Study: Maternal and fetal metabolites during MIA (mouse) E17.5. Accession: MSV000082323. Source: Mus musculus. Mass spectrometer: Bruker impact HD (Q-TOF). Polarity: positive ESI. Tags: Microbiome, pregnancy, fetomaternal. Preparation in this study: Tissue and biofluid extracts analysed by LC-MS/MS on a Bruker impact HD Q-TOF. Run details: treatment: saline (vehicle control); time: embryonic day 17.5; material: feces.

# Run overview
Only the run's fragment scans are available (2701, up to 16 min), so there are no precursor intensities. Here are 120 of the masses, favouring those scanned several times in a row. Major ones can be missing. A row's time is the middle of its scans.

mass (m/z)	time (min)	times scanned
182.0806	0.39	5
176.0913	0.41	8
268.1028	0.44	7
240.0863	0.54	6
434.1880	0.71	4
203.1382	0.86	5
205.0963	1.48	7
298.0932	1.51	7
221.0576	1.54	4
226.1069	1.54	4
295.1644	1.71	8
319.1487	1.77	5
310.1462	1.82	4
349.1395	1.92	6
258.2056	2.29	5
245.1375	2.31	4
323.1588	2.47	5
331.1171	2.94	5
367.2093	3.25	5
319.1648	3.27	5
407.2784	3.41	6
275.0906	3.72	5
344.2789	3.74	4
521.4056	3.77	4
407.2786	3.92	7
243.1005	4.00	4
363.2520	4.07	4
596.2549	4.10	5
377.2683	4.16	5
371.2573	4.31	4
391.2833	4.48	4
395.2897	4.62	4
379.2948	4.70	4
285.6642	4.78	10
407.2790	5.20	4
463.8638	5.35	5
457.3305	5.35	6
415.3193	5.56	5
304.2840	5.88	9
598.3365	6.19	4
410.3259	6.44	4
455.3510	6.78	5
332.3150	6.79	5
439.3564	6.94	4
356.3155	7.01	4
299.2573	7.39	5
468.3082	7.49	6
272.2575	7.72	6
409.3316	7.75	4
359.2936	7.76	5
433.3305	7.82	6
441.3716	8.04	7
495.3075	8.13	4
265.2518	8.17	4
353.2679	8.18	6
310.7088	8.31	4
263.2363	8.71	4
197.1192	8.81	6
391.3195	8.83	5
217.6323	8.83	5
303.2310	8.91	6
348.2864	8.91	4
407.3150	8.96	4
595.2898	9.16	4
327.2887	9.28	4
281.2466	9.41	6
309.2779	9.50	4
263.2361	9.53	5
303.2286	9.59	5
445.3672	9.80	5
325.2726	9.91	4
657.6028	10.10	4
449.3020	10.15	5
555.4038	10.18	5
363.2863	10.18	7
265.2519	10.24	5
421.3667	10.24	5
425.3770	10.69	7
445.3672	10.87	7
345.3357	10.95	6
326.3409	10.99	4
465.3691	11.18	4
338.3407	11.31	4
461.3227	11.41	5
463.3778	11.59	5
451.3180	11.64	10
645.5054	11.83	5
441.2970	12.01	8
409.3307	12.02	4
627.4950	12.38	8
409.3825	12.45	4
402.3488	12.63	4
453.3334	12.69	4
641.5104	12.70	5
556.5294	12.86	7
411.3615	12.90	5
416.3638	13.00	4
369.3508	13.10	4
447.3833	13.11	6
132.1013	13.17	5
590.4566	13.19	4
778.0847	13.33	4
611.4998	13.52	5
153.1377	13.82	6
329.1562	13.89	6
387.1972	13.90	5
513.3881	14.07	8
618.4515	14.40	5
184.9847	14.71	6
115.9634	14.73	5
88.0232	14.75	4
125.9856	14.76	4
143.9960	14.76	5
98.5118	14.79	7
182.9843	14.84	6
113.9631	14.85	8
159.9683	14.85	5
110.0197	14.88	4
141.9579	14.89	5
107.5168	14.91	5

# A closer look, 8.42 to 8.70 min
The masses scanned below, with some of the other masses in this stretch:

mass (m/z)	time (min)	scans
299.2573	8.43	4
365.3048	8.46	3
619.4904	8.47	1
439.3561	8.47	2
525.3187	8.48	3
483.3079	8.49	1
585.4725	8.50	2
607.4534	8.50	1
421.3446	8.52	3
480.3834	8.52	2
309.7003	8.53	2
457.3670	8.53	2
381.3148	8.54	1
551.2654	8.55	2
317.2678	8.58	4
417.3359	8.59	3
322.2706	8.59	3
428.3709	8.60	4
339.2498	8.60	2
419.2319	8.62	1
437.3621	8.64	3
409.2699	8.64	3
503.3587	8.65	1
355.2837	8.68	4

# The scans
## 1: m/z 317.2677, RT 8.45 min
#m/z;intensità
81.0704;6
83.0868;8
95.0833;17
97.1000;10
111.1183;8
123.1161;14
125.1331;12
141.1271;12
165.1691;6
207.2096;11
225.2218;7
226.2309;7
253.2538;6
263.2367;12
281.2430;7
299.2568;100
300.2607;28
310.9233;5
A weak lead: MG 15:0, C18H36O4, [M+H]+.
Annotated peaks: 81.0704: C6H9+; 97.1000: C7H13+; 123.1161: C9H15+; 141.1271: C9H17O+; 207.2096: C15H27+; 225.2218: C15H29O+ (loss of C3H8O3); 263.2367: C18H31O+ (loss of 3 H2O); 299.2568: C18H35O3+ (loss of H2O)

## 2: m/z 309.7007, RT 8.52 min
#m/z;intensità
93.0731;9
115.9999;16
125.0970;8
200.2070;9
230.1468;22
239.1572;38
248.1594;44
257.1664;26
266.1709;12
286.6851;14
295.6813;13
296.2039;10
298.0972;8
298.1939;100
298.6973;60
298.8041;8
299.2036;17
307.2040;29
No confident match or formula.

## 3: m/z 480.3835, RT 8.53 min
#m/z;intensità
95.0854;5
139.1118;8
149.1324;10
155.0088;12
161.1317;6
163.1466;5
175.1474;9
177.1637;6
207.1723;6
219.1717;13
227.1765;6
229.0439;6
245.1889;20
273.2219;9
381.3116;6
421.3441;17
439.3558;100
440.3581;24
Best ion formula, uncertain: C32H50NO2+. Another ion of the same compound would help confirm this.
Annotated peaks: 95.0854: C7H11+; 139.1118: C9H15O+; 149.1324: C11H17+; 161.1317: C12H17+; 163.1466: C12H19+; 175.1474: C13H19+; 177.1637: C13H21+; 207.1723: C14H23O+; 245.1889: C17H25O+; 273.2219: C19H29O+; 381.3116: C27H41O+ (loss of C5H9NO); 421.3441: C30H45O+ (loss of C2H5NO); 439.3558: C30H47O2+ (loss of C2H3N)

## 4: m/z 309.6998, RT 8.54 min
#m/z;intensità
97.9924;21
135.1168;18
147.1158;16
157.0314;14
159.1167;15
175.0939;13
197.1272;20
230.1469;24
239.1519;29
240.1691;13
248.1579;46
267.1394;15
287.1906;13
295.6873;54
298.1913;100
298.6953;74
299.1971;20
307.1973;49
Unassigned.

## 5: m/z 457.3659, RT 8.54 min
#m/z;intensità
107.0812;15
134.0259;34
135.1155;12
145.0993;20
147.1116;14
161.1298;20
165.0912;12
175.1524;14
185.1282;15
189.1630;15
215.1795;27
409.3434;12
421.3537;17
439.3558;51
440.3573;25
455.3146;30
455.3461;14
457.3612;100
Mass differences fit H2O to 439.3558. Fragments with one fitting formula: 147.1116 C6H15N2O2+.

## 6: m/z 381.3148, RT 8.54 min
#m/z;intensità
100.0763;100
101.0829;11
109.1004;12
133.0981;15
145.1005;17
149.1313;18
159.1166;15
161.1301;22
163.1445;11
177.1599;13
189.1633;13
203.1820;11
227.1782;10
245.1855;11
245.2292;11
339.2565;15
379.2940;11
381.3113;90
Fragments with one fitting formula: 159.1166 C12H15+, 149.1313 C11H17+, 145.1005 C11H13+, 109.1004 C8H13+, 100.0763 C5H10NO+.

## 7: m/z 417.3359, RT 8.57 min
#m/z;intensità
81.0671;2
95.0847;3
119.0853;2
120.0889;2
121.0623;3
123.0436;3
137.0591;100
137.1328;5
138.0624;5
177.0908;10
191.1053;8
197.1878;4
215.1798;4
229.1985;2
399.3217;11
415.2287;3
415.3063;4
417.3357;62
Ion formula C27H45O3+; adduct and structure open.
Annotated peaks: 137.0591: C8H9O2+; 137.1328: C10H17+; 177.0908: C11H13O2+; 191.1053: C12H15O2+; 399.3217: C27H43O2+ (loss of H2O); 417.3357: precursor

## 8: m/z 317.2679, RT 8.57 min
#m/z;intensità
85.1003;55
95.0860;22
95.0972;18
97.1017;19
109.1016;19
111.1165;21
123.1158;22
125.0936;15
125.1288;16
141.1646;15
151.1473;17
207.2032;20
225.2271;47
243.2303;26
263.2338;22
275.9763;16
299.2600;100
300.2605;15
Ion formula C18H37O4+; adduct and structure open.

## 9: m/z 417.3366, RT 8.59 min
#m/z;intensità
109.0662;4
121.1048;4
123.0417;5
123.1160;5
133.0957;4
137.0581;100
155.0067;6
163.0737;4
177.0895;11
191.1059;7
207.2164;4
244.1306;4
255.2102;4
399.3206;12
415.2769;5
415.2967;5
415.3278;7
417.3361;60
Likely formula C27H44O3 ([M+H]+, ion C27H45O3+).
Annotated peaks: 123.1160: C9H15+; 137.0581: C8H9O2+; 163.0737: C10H11O2+; 177.0895: C11H13O2+; 191.1059: C12H15O2+; 417.3361: precursor

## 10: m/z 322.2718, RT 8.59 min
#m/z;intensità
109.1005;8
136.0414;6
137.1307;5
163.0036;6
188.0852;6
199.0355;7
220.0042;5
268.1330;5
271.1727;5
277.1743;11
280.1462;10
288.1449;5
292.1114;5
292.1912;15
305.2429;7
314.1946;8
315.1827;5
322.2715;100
Best ion formula, uncertain: C18H37NNaO2+. Another ion of the same compound would help confirm this.

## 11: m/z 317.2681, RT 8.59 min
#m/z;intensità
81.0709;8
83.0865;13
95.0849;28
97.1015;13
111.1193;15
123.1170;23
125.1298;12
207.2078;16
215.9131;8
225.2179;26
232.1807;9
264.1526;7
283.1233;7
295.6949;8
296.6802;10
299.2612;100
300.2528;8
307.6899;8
Likely formula C18H36O4 ([M+H]+, ion C18H37O4+).

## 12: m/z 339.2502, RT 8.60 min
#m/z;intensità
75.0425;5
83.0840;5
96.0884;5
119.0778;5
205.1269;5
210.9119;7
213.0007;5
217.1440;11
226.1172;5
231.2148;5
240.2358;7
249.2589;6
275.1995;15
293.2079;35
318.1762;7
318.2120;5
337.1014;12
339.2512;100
Comes out with scan 1, and together they fit one molecule, C18H36O4, as [M+H]+ there and [M+Na]+ here. That would make the ion C18H36NaO4+.

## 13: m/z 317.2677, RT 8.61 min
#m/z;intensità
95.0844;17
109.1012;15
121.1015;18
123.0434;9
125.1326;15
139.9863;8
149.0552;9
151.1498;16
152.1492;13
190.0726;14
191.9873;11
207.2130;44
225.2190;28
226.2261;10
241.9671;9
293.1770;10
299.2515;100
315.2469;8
Likely formula C18H36O4 ([M+H]+, ion C18H37O4+). Some main peaks are unassigned, so the spectrum may be mixed.

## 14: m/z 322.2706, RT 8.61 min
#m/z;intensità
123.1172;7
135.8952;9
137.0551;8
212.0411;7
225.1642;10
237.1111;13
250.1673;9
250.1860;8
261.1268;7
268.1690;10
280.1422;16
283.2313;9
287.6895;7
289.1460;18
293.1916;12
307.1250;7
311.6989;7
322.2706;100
Best ion formula, uncertain: C18H37NNaO2+. Another ion of the same compound would help confirm this.

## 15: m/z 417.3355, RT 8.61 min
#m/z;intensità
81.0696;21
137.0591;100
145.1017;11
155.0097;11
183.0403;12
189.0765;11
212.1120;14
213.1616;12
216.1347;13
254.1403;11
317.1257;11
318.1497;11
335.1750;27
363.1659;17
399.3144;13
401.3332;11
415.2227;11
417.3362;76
Ion formula C27H45O3+; adduct and structure open.

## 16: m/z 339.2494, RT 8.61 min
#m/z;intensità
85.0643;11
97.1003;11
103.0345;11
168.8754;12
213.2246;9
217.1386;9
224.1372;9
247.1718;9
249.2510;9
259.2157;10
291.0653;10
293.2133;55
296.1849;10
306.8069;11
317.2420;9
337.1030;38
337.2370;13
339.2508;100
Comes out with scan 1, and the two masses fit one molecule, C18H36O4, as [M+H]+ there and [M+Na]+ here. That would make the ion C18H36NaO4+.

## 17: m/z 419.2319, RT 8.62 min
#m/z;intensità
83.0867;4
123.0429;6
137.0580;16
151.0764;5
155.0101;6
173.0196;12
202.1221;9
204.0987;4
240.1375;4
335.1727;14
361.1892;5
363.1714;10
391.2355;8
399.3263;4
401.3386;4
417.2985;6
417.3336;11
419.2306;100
Mass differences fit CO to 391.2355.

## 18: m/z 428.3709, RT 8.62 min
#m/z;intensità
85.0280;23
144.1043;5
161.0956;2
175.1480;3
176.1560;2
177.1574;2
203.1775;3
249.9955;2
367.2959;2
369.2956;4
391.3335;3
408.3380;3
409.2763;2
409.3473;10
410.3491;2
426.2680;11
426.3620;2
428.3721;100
Best ion formula, uncertain: C25H50NO4+.
Annotated peaks: 85.0280: C4H5O2+; 161.0956: C11H13O+; 175.1480: C13H19+; 203.1775: C15H23+; 369.2956: C22H41O4+ (loss of C3H9N); 428.3721: precursor

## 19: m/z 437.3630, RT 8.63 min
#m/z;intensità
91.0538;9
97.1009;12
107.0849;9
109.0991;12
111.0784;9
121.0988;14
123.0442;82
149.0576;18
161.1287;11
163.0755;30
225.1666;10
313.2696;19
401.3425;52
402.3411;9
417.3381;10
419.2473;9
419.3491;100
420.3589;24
Likely formula C27H48O4 ([M+H]+, ion C27H49O4+). A better scan would help confirm this.
Annotated peaks: 91.0538: C7H7+; 97.1009: C7H13+; 107.0849: C8H11+; 123.0442: C7H7O2+; 163.0755: C10H11O2+; 419.3491: C27H47O3+ (loss of H2O); 420.3589: C27H48O3+•

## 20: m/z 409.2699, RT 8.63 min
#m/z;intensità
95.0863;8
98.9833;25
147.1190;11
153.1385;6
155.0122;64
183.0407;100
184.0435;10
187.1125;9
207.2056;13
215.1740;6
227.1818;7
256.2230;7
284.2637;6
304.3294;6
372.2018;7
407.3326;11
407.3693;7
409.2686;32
Best ion formula, uncertain: C20H42O6P+.
Annotated peaks: 98.9833: H4O4P+; 183.0407: C5H12O5P+; 409.2686: precursor
Structure candidates for C20H41O6P [M+H]+, most likely first: 20% (5-pentadecyl-1,4-dioxan-2-yl)methyl dihydrogen phosphate, CCCCCCCCCCCCCCCC1COC(COP(=O)(O)O)CO1; 80% not listed

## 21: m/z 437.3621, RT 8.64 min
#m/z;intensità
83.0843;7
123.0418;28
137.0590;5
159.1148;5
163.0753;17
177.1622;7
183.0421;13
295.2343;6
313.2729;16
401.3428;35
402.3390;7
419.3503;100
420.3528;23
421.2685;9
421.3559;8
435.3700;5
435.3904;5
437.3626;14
Likely formula C27H48O4 ([M+H]+, ion C27H49O4+). A better scan would help confirm this.
Annotated peaks: 83.0843: C6H11+; 137.0590: C8H9O2+; 163.0753: C10H11O2+; 177.1622: C13H21+; 313.2729: C19H37O3+; 419.3503: C27H47O3+ (loss of H2O); 437.3626: precursor
Structure candidates for C27H48O4 [M+H]+, most likely first: 7% CCCCCCCCC(O)C(O)CCCCCCCCCCCc1cc(O)cc(O)c1 (in silico); 3% CCCCCCCCCCCCCCCCCCCC(O)C(O)c1cc(O)cc(O)c1 (in silico); 90% not listed

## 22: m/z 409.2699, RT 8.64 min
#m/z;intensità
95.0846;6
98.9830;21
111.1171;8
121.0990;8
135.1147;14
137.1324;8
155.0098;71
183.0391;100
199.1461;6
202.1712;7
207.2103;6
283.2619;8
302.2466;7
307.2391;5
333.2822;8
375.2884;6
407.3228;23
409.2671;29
Best ion formula, uncertain: C20H42O6P+.

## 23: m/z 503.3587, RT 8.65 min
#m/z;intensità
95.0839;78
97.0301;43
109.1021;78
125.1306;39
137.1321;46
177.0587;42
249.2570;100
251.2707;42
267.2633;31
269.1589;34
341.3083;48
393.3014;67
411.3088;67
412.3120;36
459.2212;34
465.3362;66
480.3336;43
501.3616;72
Fragments with one fitting formula: 137.1321 C10H17+.

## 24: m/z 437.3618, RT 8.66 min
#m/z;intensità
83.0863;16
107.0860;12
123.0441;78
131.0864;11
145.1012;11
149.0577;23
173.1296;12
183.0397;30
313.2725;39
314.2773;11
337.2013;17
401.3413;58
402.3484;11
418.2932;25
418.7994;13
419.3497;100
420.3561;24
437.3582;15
Likely formula C27H48O4 ([M+H]+, ion C27H49O4+).
Annotated peaks: 83.0863: C6H11+; 107.0860: C8H11+; 123.0441: C7H7O2+; 145.1012: C11H13+; 313.2725: C19H37O3+; 401.3413: C27H45O2+ (loss of 2 H2O); 402.3484: C27H46O2+•; 419.3497: C27H47O3+ (loss of H2O); 420.3561: C27H48O3+•; 437.3582: precursor
Structure candidates for C27H48O4 [M+H]+, most likely first: 8% CCCCCCCCC(O)C(O)CCCCCCCCCCCc1cc(O)cc(O)c1 (in silico); 3% CCCCCCCCCCCCCCCCCCCC(O)C(O)c1cc(O)cc(O)c1 (in silico); 89% not listed

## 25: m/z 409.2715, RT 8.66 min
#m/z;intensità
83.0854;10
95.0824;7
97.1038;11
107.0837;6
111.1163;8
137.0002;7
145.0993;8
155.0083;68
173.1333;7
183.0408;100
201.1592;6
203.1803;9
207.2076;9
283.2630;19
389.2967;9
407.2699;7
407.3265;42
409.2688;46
Fragments with one fitting formula: 111.1163 C8H15+, 83.0854 C6H11+.

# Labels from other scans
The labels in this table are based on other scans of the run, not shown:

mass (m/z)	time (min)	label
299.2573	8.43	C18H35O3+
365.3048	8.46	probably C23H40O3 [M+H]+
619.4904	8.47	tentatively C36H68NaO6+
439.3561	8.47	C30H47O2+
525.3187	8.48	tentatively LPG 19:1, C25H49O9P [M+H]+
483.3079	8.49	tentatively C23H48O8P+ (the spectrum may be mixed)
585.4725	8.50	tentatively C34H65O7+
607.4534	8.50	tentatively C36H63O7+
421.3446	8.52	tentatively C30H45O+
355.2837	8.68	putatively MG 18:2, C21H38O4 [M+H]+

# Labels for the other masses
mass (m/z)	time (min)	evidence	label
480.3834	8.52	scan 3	tentatively C32H50NO2+
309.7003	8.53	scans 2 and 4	not assigned
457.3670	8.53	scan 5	not assigned
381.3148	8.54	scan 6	not assigned
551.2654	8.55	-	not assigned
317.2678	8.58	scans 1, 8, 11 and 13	tentatively MG 15:0, C18H36O4 [M+H]+
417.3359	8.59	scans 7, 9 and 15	probably C27H44O3 [M+H]+
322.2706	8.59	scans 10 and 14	tentatively C18H37NNaO2+
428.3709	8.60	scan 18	tentatively C25H50NO4+
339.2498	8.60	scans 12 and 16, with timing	probably [M+Na]+ of the molecule that gives 317.2678 (tentatively MG 15:0)
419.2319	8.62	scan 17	not assigned
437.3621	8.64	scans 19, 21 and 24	probably C27H48O4 [M+H]+
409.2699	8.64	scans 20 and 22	tentatively C20H42O6P+
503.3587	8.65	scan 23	not assigned

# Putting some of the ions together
- At 8.58 min, 2 masses probably come from one molecule, tentatively MG 15:0 (C18H36O4): 317.2678 [M+H]+ and 339.2498 [M+Na]+.